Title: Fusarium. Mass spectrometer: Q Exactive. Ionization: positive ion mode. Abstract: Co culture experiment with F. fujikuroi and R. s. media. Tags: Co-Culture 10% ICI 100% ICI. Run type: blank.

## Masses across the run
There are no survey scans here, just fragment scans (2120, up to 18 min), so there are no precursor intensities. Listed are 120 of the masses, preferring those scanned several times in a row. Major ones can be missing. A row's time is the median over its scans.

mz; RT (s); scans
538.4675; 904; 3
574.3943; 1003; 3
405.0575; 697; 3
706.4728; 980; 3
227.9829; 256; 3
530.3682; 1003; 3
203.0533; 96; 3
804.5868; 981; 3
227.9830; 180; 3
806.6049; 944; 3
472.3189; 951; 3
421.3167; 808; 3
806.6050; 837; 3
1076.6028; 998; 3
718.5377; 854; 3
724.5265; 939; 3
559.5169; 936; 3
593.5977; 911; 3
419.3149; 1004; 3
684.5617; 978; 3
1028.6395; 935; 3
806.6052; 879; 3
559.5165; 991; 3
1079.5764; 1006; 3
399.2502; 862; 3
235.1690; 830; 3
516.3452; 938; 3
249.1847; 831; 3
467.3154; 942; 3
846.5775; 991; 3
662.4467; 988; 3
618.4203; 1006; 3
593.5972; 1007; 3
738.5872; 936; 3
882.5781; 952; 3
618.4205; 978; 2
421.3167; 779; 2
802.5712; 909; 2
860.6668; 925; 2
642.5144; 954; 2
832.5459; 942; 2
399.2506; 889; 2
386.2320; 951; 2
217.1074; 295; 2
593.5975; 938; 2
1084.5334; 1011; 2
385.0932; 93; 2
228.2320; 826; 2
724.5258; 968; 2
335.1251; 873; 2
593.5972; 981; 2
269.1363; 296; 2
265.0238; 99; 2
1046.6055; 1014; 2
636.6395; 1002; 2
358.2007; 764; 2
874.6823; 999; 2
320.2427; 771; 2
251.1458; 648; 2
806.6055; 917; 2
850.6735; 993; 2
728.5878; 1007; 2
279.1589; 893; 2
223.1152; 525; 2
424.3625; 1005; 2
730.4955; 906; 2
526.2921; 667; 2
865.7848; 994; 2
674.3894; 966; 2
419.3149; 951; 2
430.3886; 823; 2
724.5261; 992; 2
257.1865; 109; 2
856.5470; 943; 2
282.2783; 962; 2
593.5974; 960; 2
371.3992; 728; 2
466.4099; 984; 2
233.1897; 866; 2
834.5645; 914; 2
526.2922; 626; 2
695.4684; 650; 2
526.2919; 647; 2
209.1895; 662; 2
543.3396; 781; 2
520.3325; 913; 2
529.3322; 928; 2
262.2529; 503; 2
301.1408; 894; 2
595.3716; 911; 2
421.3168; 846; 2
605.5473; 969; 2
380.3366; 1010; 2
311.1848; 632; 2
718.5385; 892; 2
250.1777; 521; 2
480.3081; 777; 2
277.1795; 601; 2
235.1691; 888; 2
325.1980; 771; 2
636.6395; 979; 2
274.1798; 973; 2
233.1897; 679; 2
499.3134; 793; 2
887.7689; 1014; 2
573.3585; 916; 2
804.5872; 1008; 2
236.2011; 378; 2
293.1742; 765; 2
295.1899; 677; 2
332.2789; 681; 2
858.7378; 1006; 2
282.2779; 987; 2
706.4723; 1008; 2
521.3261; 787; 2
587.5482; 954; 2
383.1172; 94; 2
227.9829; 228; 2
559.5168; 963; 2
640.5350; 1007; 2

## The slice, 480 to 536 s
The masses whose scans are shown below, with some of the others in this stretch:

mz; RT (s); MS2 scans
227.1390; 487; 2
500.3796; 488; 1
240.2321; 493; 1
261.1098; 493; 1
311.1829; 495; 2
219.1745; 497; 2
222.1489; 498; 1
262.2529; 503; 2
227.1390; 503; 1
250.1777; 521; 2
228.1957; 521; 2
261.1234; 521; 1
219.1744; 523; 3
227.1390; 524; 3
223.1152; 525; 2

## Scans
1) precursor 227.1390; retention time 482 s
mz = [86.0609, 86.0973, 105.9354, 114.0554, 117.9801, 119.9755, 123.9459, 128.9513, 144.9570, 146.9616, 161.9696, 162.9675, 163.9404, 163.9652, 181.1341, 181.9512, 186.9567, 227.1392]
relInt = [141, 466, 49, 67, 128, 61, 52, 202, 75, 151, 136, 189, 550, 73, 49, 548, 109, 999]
Likely formula C11H18N2O3 ([M+H]+, ion C11H19N2O3+). Much of the strong signal is not assigned to this ion.

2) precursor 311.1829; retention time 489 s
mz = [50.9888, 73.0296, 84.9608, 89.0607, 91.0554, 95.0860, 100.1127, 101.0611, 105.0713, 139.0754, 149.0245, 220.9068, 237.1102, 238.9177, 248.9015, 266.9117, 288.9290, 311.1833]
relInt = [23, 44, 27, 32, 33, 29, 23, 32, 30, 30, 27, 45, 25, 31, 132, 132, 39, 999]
By mass alone: 100.1127 C6H14N+, 95.0860 C7H11+, 91.0554 C7H7+, 89.0607 C4H9O2+. Possible markers: 91.0554 (benzyl or tropylium), 89.0607 (polyethylene glycol unit).

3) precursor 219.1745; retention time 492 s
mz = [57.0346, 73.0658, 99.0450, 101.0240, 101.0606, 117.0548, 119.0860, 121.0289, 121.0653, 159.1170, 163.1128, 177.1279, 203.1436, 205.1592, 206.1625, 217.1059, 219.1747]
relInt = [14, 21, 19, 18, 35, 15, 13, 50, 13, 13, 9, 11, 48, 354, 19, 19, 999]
Best ion formula, uncertain: C15H23O+.
Peaks: 73.0658: C4H9O+ (loss of C11H14); 203.1436: C14H19O+ (loss of CH4); 205.1592: C14H21O+ (loss of CH2); 219.1747: precursor

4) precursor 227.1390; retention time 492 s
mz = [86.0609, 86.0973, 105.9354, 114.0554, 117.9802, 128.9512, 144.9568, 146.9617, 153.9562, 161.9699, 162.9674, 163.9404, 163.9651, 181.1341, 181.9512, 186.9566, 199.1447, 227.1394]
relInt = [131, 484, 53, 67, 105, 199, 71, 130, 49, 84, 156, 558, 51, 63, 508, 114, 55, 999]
Likely formula C11H18N2O3 ([M+H]+, ion C11H19N2O3+). Much of the strong signal is not assigned to this ion.

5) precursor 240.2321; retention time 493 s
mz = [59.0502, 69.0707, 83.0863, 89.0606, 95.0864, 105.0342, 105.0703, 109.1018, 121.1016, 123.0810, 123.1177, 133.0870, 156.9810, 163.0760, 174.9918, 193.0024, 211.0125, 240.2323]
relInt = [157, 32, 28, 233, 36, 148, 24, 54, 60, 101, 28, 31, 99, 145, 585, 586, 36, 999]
By mass alone: 109.1018 C8H13+, 95.0864 C7H11+, 69.0707 C5H9+.

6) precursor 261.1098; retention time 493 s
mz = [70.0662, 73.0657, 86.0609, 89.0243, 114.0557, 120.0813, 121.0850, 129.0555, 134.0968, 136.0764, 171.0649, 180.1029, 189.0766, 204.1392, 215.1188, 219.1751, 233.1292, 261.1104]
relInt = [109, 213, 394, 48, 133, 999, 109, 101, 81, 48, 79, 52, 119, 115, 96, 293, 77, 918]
By mass alone: 129.0555 C6H9O3+, 120.0813 C8H10N+, 114.0557 C5H8NO2+, 86.0609 C4H8NO+, 73.0657 C4H9O+, 70.0662 C4H8N+. Possible markers: 120.0813 (phenylalanine immonium).

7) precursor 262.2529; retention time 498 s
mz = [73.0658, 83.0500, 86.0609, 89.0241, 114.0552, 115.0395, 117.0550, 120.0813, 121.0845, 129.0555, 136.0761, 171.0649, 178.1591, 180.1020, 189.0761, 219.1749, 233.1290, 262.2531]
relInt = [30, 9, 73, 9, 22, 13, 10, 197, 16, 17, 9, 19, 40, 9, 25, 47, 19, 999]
By mass alone: 120.0813 C8H10N+. Possible markers: 120.0813 (phenylalanine immonium).

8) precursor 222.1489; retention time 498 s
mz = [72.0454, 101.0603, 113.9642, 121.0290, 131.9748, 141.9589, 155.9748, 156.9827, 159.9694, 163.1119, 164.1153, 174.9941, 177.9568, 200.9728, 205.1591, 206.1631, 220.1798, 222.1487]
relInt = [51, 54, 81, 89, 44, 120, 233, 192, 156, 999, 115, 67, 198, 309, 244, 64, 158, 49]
Ion formula C13H20NO2+; adduct and structure open. Much of the strong signal is not assigned to this ion.

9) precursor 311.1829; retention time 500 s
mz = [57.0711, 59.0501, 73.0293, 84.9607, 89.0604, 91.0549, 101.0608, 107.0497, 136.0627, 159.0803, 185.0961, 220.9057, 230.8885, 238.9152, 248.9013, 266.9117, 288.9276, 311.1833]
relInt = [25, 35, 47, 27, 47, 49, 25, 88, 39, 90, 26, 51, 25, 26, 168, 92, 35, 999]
By mass alone: 107.0497 C7H7O+, 101.0608 C5H9O2+, 91.0549 C7H7+, 89.0604 C4H9O2+, 73.0293 C3H5O2+, 59.0501 C3H7O+. Possible markers: 91.0549 (benzyl or tropylium), 89.0604 (polyethylene glycol unit).

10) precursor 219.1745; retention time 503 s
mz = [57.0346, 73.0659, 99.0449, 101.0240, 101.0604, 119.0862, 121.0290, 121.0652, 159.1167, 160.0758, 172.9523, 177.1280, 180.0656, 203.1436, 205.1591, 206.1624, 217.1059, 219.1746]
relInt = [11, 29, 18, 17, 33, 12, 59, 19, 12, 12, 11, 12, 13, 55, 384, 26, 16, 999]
Best ion formula, uncertain: C15H23O+.
Peaks: 73.0659: C4H9O+ (loss of C11H14); 121.0652: C8H9O+ (loss of C7H14); 203.1436: C14H19O+ (loss of CH4); 205.1591: C14H21O+ (loss of CH2); 219.1746: precursor

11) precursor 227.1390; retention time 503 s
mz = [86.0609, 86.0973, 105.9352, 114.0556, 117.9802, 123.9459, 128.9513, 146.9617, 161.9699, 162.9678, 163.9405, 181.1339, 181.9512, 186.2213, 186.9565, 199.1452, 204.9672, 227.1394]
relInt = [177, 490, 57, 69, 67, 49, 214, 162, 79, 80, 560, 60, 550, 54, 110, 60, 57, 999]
Likely formula C11H18N2O3 ([M+H]+, ion C11H19N2O3+).

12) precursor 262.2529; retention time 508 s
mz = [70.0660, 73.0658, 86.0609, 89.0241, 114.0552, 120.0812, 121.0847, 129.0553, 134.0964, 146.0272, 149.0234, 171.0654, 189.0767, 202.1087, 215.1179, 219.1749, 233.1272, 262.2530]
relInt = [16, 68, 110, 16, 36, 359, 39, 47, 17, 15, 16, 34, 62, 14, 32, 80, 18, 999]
By mass alone: 120.0812 C8H10N+. Possible markers: 120.0812 (phenylalanine immonium).

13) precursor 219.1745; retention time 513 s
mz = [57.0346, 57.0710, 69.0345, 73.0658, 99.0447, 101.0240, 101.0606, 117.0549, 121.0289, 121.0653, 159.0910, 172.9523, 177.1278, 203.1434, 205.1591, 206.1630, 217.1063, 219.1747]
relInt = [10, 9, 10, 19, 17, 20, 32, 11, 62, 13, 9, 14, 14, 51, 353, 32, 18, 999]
Best ion formula, uncertain: C15H23O+.
Peaks: 73.0658: C4H9O+ (loss of C11H14); 203.1434: C14H19O+ (loss of CH4); 205.1591: C14H21O+ (loss of CH2); 219.1747: precursor

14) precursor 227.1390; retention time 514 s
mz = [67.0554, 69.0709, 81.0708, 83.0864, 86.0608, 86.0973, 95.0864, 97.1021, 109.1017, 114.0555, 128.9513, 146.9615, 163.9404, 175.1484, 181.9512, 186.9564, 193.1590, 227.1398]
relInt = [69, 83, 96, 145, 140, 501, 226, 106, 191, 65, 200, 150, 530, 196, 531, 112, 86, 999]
Likely formula C11H18N2O3 ([M+H]+, ion C11H19N2O3+).

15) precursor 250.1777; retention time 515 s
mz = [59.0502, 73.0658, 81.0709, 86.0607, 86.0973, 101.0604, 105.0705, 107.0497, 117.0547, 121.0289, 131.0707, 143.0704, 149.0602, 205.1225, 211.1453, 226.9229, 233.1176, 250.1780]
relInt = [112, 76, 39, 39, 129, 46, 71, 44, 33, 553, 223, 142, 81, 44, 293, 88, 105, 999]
Ion formula C13H25NNaO2+; adduct and structure open. Another ion of the same compound would help confirm this.

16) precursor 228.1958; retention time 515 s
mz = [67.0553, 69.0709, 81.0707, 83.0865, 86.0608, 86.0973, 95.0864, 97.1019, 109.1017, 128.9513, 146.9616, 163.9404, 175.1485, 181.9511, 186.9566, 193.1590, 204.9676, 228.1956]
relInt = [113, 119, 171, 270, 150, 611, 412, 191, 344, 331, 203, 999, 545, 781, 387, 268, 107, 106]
Ion formula C13H26NO2+; adduct and structure open.
Peaks: 67.0553: C5H7+ (loss of C8H19NO2); 69.0709: C5H9+ (loss of C8H17NO2); 81.0707: C6H9+ (loss of C7H17NO2); 83.0865: C6H11+ (loss of C7H15NO2); 86.0608: C4H8NO+ (loss of C9H18O); 86.0973: C5H12N+ (loss of C8H14O2); 95.0864: C7H11+ (loss of C6H15NO2); 97.1019: C7H13+ (loss of C6H13NO2); 109.1017: C8H13+ (loss of C5H13NO2); 175.1485: C13H19+ (loss of 2 H2O + NH3); 193.1590: C13H21O+ (loss of H2O + NH3); 228.1956: precursor

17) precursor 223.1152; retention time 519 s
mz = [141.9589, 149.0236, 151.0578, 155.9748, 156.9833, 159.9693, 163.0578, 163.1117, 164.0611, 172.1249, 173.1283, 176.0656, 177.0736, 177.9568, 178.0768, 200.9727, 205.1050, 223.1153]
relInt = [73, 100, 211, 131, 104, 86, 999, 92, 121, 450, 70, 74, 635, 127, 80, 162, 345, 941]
Best ion formula, uncertain: C13H19OS+.
Peaks: 151.0578: C9H11S+ (loss of C4H8O); 163.0578: C10H11S+ (loss of C3H8O); 163.1117: C11H15O+ (loss of C2H4S); 172.1249: C13H16+•; 177.0736: C11H13S+ (loss of C2H6O); 205.1050: C13H17S+ (loss of H2O); 223.1153: precursor

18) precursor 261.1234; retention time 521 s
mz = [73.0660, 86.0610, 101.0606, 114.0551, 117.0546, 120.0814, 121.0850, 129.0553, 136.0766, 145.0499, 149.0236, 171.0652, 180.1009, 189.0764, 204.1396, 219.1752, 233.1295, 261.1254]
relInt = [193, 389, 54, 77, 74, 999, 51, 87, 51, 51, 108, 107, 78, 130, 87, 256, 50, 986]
[M+H]+ of C14H16N2O3; a weak lead is cyclo(Phe-4-Hyp), O=C1C(Cc2ccccc2)N=C(O)C2CC(O)CN12 or something close to it. Likely class: Carboxylic acids and derivatives.
Chance of each structure for C14H16N2O3 [M+H]+: 0.17 cyclo(Phe-4-Hyp), O=C1C(Cc2ccccc2)N=C(O)C2CC(O)CN12; 0.07 cyclo(-L-Phe-D-6-Hyp), O=C1C(Cc2ccccc2)N=C(O)C2(O)CCCN12; 0.76 other
Peaks: 73.0660: C4H9O+ (loss of C10H8N2O2); 86.0610: C4H8NO+ (loss of C10H9NO2); 101.0606: C5H9O2+ (loss of C9H8N2O); 114.0551: C5H8NO2+ (loss of C9H9NO); 117.0546: C5H9O3+ (loss of C9H8N2); 120.0814: C8H10N+ (loss of C6H7NO3); 129.0553: C6H9O3+ (loss of C8H8N2); 136.0766: C8H10NO+ (loss of C6H7NO2); 149.0236: C8H5O3+ (loss of C6H12N2); 233.1295: C13H17N2O2+ (loss of CO); 261.1254: precursor

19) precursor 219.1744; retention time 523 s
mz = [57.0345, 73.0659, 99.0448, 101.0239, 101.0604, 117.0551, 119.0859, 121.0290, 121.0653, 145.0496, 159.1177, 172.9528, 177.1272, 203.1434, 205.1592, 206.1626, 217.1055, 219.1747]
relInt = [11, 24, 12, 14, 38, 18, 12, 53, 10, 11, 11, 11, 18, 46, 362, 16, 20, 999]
Best ion formula, uncertain: C15H23O+.
Peaks: 73.0659: C4H9O+ (loss of C11H14); 177.1272: C12H17O+ (loss of C3H6); 203.1434: C14H19O+ (loss of CH4); 205.1592: C14H21O+ (loss of CH2); 219.1747: precursor

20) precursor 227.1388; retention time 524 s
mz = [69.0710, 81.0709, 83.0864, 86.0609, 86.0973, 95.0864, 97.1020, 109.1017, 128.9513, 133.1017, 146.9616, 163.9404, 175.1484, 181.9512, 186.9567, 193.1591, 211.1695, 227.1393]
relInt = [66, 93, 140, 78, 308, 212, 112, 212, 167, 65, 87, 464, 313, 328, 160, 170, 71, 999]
Best ion formula, uncertain: C11H19N2O3+. The call may need more than this one scan.

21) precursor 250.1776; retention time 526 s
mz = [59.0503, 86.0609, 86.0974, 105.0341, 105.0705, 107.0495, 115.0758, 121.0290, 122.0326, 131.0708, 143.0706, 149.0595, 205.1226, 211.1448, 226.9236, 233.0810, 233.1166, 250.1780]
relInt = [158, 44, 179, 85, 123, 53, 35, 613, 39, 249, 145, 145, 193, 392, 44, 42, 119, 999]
Ion formula C13H25NNaO2+; adduct and structure open. Another ion of the same compound would help confirm this.

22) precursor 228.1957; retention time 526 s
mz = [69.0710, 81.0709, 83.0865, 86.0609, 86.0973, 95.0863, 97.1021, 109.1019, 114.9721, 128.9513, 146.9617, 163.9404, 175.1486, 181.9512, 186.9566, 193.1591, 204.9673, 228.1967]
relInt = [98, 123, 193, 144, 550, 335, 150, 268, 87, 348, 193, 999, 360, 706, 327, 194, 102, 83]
Ion formula C13H26NO2+; adduct and structure open.

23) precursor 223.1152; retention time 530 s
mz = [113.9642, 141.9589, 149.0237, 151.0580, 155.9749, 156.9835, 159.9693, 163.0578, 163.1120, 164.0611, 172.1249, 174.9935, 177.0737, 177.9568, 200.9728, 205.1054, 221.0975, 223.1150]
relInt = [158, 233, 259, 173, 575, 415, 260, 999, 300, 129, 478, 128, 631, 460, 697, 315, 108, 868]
Best ion formula, uncertain: C13H19OS+. The call may need more than this one scan.

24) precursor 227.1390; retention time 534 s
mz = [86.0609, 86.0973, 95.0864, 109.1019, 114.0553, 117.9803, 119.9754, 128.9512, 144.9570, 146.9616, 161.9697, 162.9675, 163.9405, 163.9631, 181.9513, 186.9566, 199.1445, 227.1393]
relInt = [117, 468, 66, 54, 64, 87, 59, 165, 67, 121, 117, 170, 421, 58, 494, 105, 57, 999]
Likely formula C11H18N2O3 ([M+H]+, ion C11H19N2O3+). Much of the strong signal is not assigned to this ion.

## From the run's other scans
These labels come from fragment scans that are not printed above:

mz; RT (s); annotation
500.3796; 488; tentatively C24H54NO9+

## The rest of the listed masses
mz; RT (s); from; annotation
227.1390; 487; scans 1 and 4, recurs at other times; probably C11H18N2O3 [M+H]+ (the spectrum may be mixed) (perhaps background, or a peak's tail)
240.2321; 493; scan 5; unknown
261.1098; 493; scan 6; unknown
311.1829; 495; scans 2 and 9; unknown
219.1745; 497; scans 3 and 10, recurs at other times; tentatively C15H23O+ (perhaps background, or a peak's tail)
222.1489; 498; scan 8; probably C13H20NO2+ (the spectrum may be mixed)
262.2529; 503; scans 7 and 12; unknown
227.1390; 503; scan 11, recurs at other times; probably C11H18N2O3 [M+H]+ (perhaps background, or a peak's tail)
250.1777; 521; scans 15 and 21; probably C13H25NNaO2+
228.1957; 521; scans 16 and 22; C13H26NO2+
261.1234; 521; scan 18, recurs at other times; tentatively cyclo(Phe-4-Hyp) or an isomer, C14H16N2O3 [M+H]+ (perhaps background, or a peak's tail)
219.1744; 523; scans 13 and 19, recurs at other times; tentatively C15H23O+ (perhaps background, or a peak's tail)
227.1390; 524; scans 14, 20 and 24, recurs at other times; probably C11H18N2O3 [M+H]+ (perhaps background, or a peak's tail)
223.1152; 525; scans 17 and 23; tentatively C13H19OS+